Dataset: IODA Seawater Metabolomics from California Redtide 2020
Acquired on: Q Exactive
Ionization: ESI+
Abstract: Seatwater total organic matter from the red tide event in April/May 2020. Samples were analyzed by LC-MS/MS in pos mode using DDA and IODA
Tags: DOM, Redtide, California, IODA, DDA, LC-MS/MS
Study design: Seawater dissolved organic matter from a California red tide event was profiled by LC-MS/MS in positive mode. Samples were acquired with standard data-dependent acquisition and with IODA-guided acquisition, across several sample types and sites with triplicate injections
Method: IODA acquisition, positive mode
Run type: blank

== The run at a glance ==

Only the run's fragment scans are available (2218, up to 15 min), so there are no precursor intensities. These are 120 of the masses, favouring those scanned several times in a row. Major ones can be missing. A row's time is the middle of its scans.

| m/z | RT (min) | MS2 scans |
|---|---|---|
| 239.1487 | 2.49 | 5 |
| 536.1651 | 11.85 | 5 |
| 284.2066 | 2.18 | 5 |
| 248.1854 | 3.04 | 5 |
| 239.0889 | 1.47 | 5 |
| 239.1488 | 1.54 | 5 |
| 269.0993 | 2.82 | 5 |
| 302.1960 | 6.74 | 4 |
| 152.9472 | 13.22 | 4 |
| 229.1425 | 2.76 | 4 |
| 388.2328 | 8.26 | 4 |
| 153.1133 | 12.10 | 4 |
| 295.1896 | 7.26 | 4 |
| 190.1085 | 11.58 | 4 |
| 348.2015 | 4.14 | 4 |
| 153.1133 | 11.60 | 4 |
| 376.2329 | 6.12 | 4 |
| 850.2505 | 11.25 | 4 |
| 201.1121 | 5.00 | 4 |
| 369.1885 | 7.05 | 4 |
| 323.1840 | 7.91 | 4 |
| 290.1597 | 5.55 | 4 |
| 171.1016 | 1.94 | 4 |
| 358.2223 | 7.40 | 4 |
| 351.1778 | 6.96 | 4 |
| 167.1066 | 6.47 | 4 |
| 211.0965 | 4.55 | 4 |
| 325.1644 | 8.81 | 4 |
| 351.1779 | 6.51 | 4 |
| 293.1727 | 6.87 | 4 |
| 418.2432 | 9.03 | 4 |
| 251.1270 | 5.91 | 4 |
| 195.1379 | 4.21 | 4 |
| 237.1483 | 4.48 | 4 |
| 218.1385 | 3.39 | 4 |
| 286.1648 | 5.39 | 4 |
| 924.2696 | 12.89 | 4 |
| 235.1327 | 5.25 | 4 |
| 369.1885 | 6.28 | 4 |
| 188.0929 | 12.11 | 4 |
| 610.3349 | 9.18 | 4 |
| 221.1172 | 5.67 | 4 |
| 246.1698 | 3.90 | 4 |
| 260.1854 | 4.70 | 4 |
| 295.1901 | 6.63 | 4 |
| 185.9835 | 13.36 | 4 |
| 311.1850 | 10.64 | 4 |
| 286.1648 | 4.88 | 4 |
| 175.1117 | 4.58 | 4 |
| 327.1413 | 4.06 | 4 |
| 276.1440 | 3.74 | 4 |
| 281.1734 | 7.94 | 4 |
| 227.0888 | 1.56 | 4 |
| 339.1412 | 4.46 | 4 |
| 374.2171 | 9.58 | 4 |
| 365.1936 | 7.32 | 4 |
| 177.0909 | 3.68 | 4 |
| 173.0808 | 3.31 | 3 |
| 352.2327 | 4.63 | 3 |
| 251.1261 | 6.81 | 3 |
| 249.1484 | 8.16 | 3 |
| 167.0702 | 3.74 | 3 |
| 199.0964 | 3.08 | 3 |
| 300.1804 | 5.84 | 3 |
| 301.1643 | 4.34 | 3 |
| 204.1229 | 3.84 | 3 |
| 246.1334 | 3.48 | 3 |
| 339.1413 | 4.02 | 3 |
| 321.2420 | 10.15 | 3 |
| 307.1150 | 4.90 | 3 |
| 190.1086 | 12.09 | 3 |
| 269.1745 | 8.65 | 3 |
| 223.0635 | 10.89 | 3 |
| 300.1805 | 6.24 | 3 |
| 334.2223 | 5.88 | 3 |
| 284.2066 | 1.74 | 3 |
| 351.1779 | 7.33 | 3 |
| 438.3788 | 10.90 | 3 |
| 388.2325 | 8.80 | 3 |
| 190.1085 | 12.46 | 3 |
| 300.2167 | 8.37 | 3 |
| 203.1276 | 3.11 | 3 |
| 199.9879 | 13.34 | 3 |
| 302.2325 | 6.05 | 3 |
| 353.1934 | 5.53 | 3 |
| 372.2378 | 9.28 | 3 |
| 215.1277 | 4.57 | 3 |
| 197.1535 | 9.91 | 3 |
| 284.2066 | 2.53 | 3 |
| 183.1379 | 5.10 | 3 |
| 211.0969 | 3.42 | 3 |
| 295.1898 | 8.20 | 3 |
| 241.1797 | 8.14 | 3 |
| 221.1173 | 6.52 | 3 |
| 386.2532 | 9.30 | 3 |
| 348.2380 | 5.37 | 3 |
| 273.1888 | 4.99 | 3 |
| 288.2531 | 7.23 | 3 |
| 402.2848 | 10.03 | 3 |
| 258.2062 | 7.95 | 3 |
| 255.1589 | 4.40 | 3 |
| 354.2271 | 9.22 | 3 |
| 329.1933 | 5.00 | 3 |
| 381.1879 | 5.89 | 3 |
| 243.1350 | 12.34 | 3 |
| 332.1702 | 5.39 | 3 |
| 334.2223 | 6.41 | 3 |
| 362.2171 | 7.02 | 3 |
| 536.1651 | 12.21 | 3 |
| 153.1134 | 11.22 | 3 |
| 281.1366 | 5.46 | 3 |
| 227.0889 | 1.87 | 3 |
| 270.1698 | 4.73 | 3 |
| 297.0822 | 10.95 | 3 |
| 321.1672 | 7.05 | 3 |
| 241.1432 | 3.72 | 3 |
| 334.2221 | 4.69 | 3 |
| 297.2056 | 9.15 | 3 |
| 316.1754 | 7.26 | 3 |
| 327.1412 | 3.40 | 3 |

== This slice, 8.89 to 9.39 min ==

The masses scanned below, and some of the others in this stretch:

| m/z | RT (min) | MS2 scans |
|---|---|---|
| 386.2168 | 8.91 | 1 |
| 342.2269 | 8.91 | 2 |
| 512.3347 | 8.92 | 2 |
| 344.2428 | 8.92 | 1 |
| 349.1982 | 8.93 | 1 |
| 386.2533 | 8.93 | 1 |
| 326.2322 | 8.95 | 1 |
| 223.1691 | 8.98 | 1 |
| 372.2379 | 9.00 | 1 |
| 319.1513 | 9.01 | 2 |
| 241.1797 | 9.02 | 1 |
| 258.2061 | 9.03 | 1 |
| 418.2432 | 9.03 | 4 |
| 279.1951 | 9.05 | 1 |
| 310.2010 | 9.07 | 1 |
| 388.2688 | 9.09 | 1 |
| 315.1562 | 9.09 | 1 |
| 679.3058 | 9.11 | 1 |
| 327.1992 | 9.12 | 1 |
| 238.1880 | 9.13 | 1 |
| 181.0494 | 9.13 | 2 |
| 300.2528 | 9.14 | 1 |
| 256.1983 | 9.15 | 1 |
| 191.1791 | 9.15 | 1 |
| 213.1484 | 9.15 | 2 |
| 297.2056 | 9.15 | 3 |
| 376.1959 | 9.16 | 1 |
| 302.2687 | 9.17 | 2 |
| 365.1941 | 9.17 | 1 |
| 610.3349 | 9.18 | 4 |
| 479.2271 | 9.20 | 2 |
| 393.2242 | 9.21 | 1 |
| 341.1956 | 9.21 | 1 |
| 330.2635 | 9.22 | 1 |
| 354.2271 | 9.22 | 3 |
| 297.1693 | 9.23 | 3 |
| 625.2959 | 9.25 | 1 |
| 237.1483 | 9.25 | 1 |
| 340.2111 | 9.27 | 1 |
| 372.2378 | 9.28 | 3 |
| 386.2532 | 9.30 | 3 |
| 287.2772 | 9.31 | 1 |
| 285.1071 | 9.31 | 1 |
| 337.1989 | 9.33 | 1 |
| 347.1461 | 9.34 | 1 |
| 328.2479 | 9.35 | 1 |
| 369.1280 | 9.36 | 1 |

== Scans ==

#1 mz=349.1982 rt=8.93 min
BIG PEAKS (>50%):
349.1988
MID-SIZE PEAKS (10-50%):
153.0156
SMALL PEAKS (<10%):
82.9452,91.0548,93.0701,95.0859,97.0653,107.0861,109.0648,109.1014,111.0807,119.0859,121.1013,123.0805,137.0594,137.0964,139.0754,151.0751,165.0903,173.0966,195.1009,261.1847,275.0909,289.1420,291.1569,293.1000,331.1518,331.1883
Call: C18H30NaO5+; most likely C18H30O5 as [M+Na]+. No structure assigned. (p = 0.93).
Assigned peaks: 91.0548 C7H7+; 93.0701 C7H9+; 95.0859 C7H11+; 97.0653 C6H9O+; 107.0861 C8H11+; 109.0648 C7H9O+; 109.1014 C8H13+; 111.0807 C7H11O+; 119.0859 C9H11+; 137.0594 C8H9O2+; 151.0751 C9H11O2+; 153.0156 C5H6NaO4+; 173.0966 C12H13O+; 261.1847 C17H25O2+; 289.1420 C15H22NaO4+; 291.1569 C15H24NaO4+; 331.1883 C18H28NaO4+; 349.1988 C18H30NaO5+ precursor

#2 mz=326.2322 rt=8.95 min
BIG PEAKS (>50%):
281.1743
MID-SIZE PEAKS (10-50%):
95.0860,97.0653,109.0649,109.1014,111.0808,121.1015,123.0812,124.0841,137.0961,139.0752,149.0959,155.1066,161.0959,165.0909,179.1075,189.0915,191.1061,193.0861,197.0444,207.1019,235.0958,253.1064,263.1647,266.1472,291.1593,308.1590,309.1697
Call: The ion is C18H32NO4+. (p = 0.95).
Assigned peaks: 95.0860 C7H11+; 97.0653 C6H9O+; 109.0649 C7H9O+; 109.1014 C8H13+; 111.0808 C7H11O+; 149.0959 C10H13O+; 155.1066 C9H15O2+; 161.0959 C11H13O+; 165.0909 C10H13O2+; 179.1075 C11H15O2+; 263.1647 C16H23O3+; 281.1743 C16H25O4+

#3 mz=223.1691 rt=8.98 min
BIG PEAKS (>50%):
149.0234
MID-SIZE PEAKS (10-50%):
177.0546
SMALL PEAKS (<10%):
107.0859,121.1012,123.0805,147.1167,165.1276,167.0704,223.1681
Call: The ion is C14H23O2+. Much of the strong signal is not assigned to this ion.

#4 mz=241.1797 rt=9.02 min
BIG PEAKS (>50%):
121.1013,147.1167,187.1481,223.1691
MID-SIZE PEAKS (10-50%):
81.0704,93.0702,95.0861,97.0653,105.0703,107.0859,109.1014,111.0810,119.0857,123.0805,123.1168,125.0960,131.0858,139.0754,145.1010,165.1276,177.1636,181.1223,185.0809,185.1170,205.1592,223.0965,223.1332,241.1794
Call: C14H25O3+; most likely C14H24O3 as [M+H]+. No structure assigned. (p = 0.77).
Assigned peaks: 81.0704 C6H9+; 93.0702 C7H9+; 95.0861 C7H11+; 97.0653 C6H9O+; 105.0703 C8H9+; 107.0859 C8H11+; 109.1014 C8H13+; 111.0810 C7H11O+; 119.0857 C9H11+; 123.1168 C9H15+; 125.0960 C8H13O+; 131.0858 C10H11+; 145.1010 C11H13+; 147.1167 C11H15+; 165.1276 C11H17O+; 177.1636 C13H21+; 181.1223 C11H17O2+; 185.1170 C10H17O3+; 187.1481 C14H19+; 205.1592 C14H21O+; 223.1691 C14H23O2+; 241.1794 C14H25O3+ precursor

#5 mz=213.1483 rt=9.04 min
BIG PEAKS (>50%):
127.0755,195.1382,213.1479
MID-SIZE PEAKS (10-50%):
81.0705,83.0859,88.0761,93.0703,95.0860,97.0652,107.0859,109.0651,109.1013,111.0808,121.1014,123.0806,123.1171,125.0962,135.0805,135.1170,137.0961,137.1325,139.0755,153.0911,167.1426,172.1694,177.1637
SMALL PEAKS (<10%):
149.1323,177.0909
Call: The ion is C12H21O3+. (p = 1.00).
Assigned peaks: 81.0705 C6H9+; 83.0859 C6H11+; 93.0703 C7H9+; 95.0860 C7H11+; 97.0652 C6H9O+; 107.0859 C8H11+; 109.0651 C7H9O+; 109.1013 C8H13+; 111.0808 C7H11O+; 123.1171 C9H15+; 125.0962 C8H13O+; 127.0755 C7H11O2+; 135.0805 C9H11O+; 135.1170 C10H15+; 137.1325 C10H17+; 149.1323 C11H17+; 153.0911 C9H13O2+; 167.1426 C11H19O+; 195.1382 C12H19O2+; 213.1479 C12H21O3+ precursor

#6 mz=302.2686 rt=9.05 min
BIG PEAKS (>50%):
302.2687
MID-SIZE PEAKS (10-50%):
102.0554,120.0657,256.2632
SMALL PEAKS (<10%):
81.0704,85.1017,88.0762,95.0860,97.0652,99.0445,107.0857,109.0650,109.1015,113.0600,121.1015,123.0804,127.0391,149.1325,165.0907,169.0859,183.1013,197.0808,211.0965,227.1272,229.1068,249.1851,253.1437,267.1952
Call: The ion is C17H36NO3+. (p = 0.96).
Assigned peaks: 81.0704 C6H9+; 85.1017 C6H13+; 88.0762 C4H10NO+; 95.0860 C7H11+; 97.0652 C6H9O+; 99.0445 C5H7O2+; 102.0554 C4H8NO2+; 107.0857 C8H11+; 109.0650 C7H9O+; 109.1015 C8H13+; 113.0600 C6H9O2+; 120.0657 C4H10NO3+; 149.1325 C11H17+; 256.2632 C16H34NO+; 302.2687 C17H36NO3+ precursor

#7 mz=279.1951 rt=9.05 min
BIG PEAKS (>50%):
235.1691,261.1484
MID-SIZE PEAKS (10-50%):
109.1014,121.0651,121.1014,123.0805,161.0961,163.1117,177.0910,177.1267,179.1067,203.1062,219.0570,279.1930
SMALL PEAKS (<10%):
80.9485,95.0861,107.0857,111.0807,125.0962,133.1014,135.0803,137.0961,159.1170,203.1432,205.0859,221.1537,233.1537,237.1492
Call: C17H27O3+; most likely C17H26O3 as [M+H]+. No structure assigned. (p = 0.82).
Assigned peaks: 95.0861 C7H11+; 107.0857 C8H11+; 109.1014 C8H13+; 111.0807 C7H11O+; 121.0651 C8H9O+; 125.0962 C8H13O+; 133.1014 C10H13+; 135.0803 C9H11O+; 159.1170 C12H15+; 161.0961 C11H13O+; 163.1117 C11H15O+; 177.0910 C11H13O2+; 179.1067 C11H15O2+; 203.1432 C14H19O+; 221.1537 C14H21O2+; 233.1537 C15H21O2+; 235.1691 C15H23O2+; 237.1492 C14H21O3+; 279.1930 C17H27O3+ precursor

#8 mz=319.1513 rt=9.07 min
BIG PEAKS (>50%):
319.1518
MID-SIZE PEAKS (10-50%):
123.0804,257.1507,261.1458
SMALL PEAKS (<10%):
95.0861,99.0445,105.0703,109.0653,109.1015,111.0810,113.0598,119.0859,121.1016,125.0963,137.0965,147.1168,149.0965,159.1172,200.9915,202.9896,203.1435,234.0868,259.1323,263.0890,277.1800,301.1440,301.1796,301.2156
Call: C16H24NaO5+; most likely C16H24O5 as [M+Na]+. No structure assigned. (p = 0.95).
Assigned peaks: 95.0861 C7H11+; 99.0445 C5H7O2+; 105.0703 C8H9+; 109.0653 C7H9O+; 109.1015 C8H13+; 111.0810 C7H11O+; 113.0598 C6H9O2+; 119.0859 C9H11+; 125.0963 C8H13O+; 147.1168 C11H15+; 149.0965 C10H13O+; 159.1172 C12H15+; 203.1435 C14H19O+; 234.0868 C11H15NaO4+•; 259.1323 C14H20NaO3+; 261.1458 C14H22NaO3+; 263.0890 C12H16NaO5+; 319.1518 C16H24NaO5+ precursor

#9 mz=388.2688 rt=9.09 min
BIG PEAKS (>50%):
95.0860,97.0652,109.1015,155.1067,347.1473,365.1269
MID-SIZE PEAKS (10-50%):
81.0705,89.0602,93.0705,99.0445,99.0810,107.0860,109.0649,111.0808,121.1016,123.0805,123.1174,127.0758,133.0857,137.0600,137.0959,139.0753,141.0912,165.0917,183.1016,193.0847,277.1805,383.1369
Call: C20H38NO6+; most likely C20H34O6 as [M+NH4]+. No structure assigned. (p = 0.96).
Assigned peaks: 81.0705 C6H9+; 89.0602 C4H9O2+; 93.0705 C7H9+; 95.0860 C7H11+; 97.0652 C6H9O+; 99.0445 C5H7O2+; 99.0810 C6H11O+; 107.0860 C8H11+; 109.0649 C7H9O+; 109.1015 C8H13+; 111.0808 C7H11O+; 123.1174 C9H15+; 127.0758 C7H11O2+; 133.0857 C6H13O3+; 137.0600 C8H9O2+; 141.0912 C8H13O2+; 155.1067 C9H15O2+; 165.0917 C10H13O2+; 183.1016 C10H15O3+; 277.1805 C17H25O3+

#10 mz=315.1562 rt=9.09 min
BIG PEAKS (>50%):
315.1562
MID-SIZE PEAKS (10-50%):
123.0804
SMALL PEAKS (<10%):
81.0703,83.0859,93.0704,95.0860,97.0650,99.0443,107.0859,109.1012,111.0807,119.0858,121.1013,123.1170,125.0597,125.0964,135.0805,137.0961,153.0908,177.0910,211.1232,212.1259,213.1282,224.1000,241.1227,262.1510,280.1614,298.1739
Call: Tentative composition C17H24NaO4+. (p = 0.58).
Assigned peaks: 81.0703 C6H9+; 83.0859 C6H11+; 93.0704 C7H9+; 95.0860 C7H11+; 97.0650 C6H9O+; 99.0443 C5H7O2+; 107.0859 C8H11+; 109.1012 C8H13+; 111.0807 C7H11O+; 119.0858 C9H11+; 123.1170 C9H15+; 125.0597 C7H9O2+; 125.0964 C8H13O+; 135.0805 C9H11O+; 153.0908 C9H13O2+; 177.0910 C11H13O2+; 213.1282 C15H17O+; 241.1227 C16H17O2+; 315.1562 C17H24NaO4+ precursor

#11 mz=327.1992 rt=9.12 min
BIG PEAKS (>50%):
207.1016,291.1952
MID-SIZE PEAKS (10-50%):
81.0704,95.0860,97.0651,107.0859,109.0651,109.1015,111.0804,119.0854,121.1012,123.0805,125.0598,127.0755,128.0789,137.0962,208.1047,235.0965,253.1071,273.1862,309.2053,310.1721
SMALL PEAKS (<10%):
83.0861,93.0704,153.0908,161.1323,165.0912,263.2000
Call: Low-mass fragments fit 161.1323 C12H17+, 127.0755 C7H11O2+, 119.0854 C9H11+, 109.1015 C8H13+, 109.0651 C7H9O+, 107.0859 C8H11+, 97.0651 C6H9O+, 95.0860 C7H11+, 93.0704 C7H9+, 83.0861 C6H11+, 81.0704 C6H9+. Formula candidates: C18H31O3S+, score 0.47.

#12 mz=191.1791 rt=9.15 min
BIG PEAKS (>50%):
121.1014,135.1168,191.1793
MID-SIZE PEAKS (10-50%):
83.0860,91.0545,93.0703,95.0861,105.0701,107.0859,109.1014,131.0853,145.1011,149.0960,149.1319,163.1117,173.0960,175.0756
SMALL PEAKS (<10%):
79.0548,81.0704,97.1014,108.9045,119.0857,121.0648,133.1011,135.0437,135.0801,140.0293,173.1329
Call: The ion is C14H23+. (p = 1.00).
Assigned peaks: 79.0548 C6H7+; 81.0704 C6H9+; 83.0860 C6H11+; 91.0545 C7H7+; 93.0703 C7H9+; 95.0861 C7H11+; 97.1014 C7H13+; 105.0701 C8H9+; 107.0859 C8H11+; 109.1014 C8H13+; 119.0857 C9H11+; 133.1011 C10H13+; 135.1168 C10H15+; 149.1319 C11H17+; 191.1793 C14H23+ precursor

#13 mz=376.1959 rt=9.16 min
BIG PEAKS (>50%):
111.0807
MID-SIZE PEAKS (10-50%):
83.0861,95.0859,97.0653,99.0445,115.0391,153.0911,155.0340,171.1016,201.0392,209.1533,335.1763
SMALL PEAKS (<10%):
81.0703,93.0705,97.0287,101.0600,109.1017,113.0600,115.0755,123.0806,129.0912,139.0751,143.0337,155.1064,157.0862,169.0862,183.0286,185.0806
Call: C17H30NO8+; most likely C17H26O8 as [M+NH4]+. No structure assigned. (p = 0.96).
Assigned peaks: 81.0703 C6H9+; 83.0861 C6H11+; 93.0705 C7H9+; 95.0859 C7H11+; 97.0287 C5H5O2+; 97.0653 C6H9O+; 99.0445 C5H7O2+; 101.0600 C5H9O2+; 109.1017 C8H13+; 111.0807 C7H11O+; 113.0600 C6H9O2+; 115.0391 C5H7O3+; 115.0755 C6H11O2+; 129.0912 C7H13O2+; 143.0337 C6H7O4+; 153.0911 C9H13O2+; 155.0340 C7H7O4+; 155.1064 C9H15O2+; 157.0862 C8H13O3+; 169.0862 C9H13O3+; 171.1016 C9H15O3+; 183.0286 C8H7O5+; 185.0806 C9H13O4+; 201.0392 C8H9O6+; 209.1533 C13H21O2+

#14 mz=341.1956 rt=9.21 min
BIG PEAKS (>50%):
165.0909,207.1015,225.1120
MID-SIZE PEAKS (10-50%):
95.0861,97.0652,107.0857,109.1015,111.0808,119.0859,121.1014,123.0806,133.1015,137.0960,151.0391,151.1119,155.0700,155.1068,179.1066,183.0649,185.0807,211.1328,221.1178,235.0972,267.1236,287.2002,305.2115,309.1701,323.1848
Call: The ion is C18H29O6+. (p = 0.99).
Assigned peaks: 95.0861 C7H11+; 97.0652 C6H9O+; 107.0857 C8H11+; 109.1015 C8H13+; 111.0808 C7H11O+; 119.0859 C9H11+; 133.1015 C10H13+; 151.0391 C8H7O3+; 151.1119 C10H15O+; 155.0700 C8H11O3+; 155.1068 C9H15O2+; 165.0909 C10H13O2+; 179.1066 C11H15O2+; 183.0649 C9H11O4+; 185.0807 C9H13O4+; 207.1015 C12H15O3+; 211.1328 C12H19O3+; 221.1178 C13H17O3+; 225.1120 C12H17O4+; 267.1236 C14H19O5+; 309.1701 C17H25O5+; 323.1848 C18H27O5+

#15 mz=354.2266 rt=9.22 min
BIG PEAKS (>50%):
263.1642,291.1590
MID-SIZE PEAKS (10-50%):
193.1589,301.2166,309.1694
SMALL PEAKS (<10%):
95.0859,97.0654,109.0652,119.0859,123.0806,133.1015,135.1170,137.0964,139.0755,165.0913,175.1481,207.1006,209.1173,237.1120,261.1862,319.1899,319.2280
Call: The ion is C19H32NO5+. (p = 1.00).
Assigned peaks: 95.0859 C7H11+; 97.0654 C6H9O+; 109.0652 C7H9O+; 119.0859 C9H11+; 133.1015 C10H13+; 135.1170 C10H15+; 175.1481 C13H19+; 193.1589 C13H21O+; 209.1173 C12H17O3+; 237.1120 C13H17O4+; 263.1642 C16H23O3+; 291.1590 C17H23O4+; 309.1694 C17H25O5+

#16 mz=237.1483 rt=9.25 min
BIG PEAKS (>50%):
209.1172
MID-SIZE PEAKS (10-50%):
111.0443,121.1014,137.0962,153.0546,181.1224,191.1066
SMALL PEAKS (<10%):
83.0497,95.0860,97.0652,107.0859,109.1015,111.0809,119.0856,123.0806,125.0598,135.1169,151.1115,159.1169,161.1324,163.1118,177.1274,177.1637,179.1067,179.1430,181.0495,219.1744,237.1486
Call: The ion is C14H21O3+. This scan alone may not settle the call. (p = 0.98).
Assigned peaks: 83.0497 C5H7O+; 95.0860 C7H11+; 97.0652 C6H9O+; 107.0859 C8H11+; 109.1015 C8H13+; 111.0443 C6H7O2+; 111.0809 C7H11O+; 119.0856 C9H11+; 125.0598 C7H9O2+; 135.1169 C10H15+; 151.1115 C10H15O+; 153.0546 C8H9O3+; 159.1169 C12H15+; 161.1324 C12H17+; 163.1118 C11H15O+; 177.1274 C12H17O+; 179.1067 C11H15O2+; 179.1430 C12H19O+; 181.1224 C11H17O2+; 191.1066 C12H15O2+; 209.1172 C12H17O3+; 237.1486 C14H21O3+ precursor

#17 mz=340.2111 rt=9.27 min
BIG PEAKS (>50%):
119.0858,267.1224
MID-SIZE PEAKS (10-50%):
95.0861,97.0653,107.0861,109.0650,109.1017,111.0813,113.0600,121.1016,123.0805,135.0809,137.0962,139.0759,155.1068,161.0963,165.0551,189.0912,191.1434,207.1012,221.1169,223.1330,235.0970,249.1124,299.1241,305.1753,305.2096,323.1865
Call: The ion is C18H30NO5+. (p = 0.90).
Assigned peaks: 95.0861 C7H11+; 97.0653 C6H9O+; 107.0861 C8H11+; 109.0650 C7H9O+; 109.1017 C8H13+; 111.0813 C7H11O+; 113.0600 C6H9O2+; 119.0858 C9H11+; 135.0809 C9H11O+; 155.1068 C9H15O2+; 161.0963 C11H13O+; 165.0551 C9H9O3+; 191.1434 C13H19O+; 207.1012 C12H15O3+; 221.1169 C13H17O3+; 223.1330 C13H19O3+; 267.1224 C14H19O5+; 305.1753 C18H25O4+; 323.1865 C18H27O5+

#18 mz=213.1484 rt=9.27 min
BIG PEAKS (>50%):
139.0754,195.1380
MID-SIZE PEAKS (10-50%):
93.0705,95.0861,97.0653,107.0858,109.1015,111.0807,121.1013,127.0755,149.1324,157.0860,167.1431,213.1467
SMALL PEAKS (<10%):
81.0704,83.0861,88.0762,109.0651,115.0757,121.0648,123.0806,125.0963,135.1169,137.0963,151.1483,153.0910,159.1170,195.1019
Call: C12H21O3+; most likely C12H20O3 as [M+H]+. No structure assigned. (p = 0.93).
Assigned peaks: 81.0704 C6H9+; 83.0861 C6H11+; 93.0705 C7H9+; 95.0861 C7H11+; 97.0653 C6H9O+; 107.0858 C8H11+; 109.0651 C7H9O+; 109.1015 C8H13+; 111.0807 C7H11O+; 115.0757 C6H11O2+; 125.0963 C8H13O+; 127.0755 C7H11O2+; 135.1169 C10H15+; 149.1324 C11H17+; 151.1483 C11H19+; 153.0910 C9H13O2+; 157.0860 C8H13O3+; 159.1170 C12H15+; 167.1431 C11H19O+; 195.1380 C12H19O2+; 213.1467 C12H21O3+ precursor

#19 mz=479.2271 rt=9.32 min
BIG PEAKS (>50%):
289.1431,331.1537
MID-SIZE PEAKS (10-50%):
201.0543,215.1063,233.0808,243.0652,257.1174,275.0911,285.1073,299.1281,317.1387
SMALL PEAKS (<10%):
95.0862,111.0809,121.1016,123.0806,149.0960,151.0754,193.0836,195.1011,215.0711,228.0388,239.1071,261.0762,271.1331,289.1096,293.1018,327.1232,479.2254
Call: Formula candidates: C25H35O9+, score 0.86. Top candidate: [M+H]+ of C25H34O9. Assuming C25H35O9+: fragments: 331.1537 C19H23O5+, 317.1387 C18H21O5+, 299.1281 C18H19O4+, 293.1018 C15H17O6+, 289.1431 C17H21O4+, 275.0911 C15H15O5+, 271.1331 C17H19O3+, 261.0762 C14H13O5+, 257.1174 C16H17O3+, 243.0652 C14H11O4+, 239.1071 C16H15O2+, 233.0808 C13H13O4+, 215.1063 C14H15O2+, 215.0711 C13H11O3+, 201.0543 C12H9O3+, 151.0754 C9H11O2+, 149.0960 C10H13O+, 95.0862 C7H11+.

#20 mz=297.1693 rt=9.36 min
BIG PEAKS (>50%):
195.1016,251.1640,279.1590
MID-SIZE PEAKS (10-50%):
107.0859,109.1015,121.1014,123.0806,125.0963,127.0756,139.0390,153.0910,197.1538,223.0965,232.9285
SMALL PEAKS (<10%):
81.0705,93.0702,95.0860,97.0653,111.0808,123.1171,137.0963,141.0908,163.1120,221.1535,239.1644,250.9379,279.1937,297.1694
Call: C16H25O5+; most likely C16H24O5 as [M+H]+. No structure assigned. (p = 0.97).
Assigned peaks: 81.0705 C6H9+; 93.0702 C7H9+; 95.0860 C7H11+; 97.0653 C6H9O+; 107.0859 C8H11+; 109.1015 C8H13+; 111.0808 C7H11O+; 123.1171 C9H15+; 125.0963 C8H13O+; 127.0756 C7H11O2+; 139.0390 C7H7O3+; 141.0908 C8H13O2+; 153.0910 C9H13O2+; 163.1120 C11H15O+; 195.1016 C11H15O3+; 197.1538 C12H21O2+; 221.1535 C14H21O2+; 223.0965 C12H15O4+; 239.1644 C14H23O3+; 251.1640 C15H23O3+; 279.1590 C16H23O4+; 297.1694 C16H25O5+ precursor

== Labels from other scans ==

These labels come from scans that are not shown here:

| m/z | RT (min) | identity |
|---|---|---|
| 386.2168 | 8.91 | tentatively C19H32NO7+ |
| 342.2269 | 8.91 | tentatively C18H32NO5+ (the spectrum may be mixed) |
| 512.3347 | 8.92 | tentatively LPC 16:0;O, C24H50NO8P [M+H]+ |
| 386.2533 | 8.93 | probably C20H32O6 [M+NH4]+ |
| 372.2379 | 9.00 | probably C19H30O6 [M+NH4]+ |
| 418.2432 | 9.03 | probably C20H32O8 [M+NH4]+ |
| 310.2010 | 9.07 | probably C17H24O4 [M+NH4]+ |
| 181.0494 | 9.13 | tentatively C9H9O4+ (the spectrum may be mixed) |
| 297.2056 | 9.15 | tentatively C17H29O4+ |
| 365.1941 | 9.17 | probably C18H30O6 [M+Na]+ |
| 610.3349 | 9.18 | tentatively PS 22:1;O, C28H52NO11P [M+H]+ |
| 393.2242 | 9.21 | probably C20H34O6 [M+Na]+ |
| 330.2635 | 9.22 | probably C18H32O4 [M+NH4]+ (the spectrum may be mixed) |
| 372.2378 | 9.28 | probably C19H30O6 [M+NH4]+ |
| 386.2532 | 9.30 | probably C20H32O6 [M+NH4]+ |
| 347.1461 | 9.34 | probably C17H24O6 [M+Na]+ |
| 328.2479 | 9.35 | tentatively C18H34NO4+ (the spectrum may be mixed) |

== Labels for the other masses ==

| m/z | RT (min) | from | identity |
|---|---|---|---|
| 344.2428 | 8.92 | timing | probably [M+NH4]+ of the molecule that gives 349.1982 (C18H30O5) |
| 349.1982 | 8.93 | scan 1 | probably C18H30O5 [M+Na]+ |
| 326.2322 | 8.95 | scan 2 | C18H32NO4+ |
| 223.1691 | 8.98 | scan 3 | probably C14H23O2+ (the spectrum may be mixed) |
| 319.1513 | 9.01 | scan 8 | probably C16H24O5 [M+Na]+ |
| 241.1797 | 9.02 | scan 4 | probably C14H24O3 [M+H]+ |
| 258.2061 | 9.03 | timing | probably [M+NH4]+ of the molecule that gives 241.1797 (C14H24O3) |
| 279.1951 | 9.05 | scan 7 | probably C17H26O3 [M+H]+ |
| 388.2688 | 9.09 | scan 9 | probably C20H34O6 [M+NH4]+ |
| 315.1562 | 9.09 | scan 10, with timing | probably [M+Na]+ of the molecule that gives 310.2010 (C17H24O4) |
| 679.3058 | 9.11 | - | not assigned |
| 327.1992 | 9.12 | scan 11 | not assigned |
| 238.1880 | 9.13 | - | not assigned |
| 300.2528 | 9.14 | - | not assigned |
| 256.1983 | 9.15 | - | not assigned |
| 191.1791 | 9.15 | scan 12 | C14H23+ |
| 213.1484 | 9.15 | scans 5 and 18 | probably C12H20O3 [M+H]+ |
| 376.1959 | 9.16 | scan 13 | probably C17H26O8 [M+NH4]+ |
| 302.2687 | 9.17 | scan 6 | C17H36NO3+ |
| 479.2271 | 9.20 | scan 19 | not assigned |
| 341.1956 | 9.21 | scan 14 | C18H29O6+ |
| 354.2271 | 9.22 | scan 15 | C19H32NO5+ |
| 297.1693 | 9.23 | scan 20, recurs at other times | probably C16H24O5 [M+H]+ (perhaps background, or a peak's tail) |
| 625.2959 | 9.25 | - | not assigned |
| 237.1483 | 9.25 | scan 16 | probably C14H21O3+ |
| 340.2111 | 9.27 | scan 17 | C18H30NO5+ |
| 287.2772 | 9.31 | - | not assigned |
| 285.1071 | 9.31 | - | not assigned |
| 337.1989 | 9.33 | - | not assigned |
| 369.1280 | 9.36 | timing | probably [M+2Na-H]+ of the molecule that gives 347.1461 (C17H24O6) |

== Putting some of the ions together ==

- At 8.93 min, 2 masses probably come from one molecule, C18H30O5: 349.1982 [M+Na]+ and 344.2428 [M+NH4]+.
- At 9.02 min, 2 masses probably come from one molecule, C14H24O3: 241.1797 [M+H]+ and 258.2061 [M+NH4]+.
- At 9.07 min, 2 masses probably come from one molecule, C17H24O4: 310.2010 [M+NH4]+ and 315.1562 [M+Na]+.
- At 9.34 min, 2 masses probably come from one molecule, C17H24O6: 347.1461 [M+Na]+ and 369.1280 [M+2Na-H]+.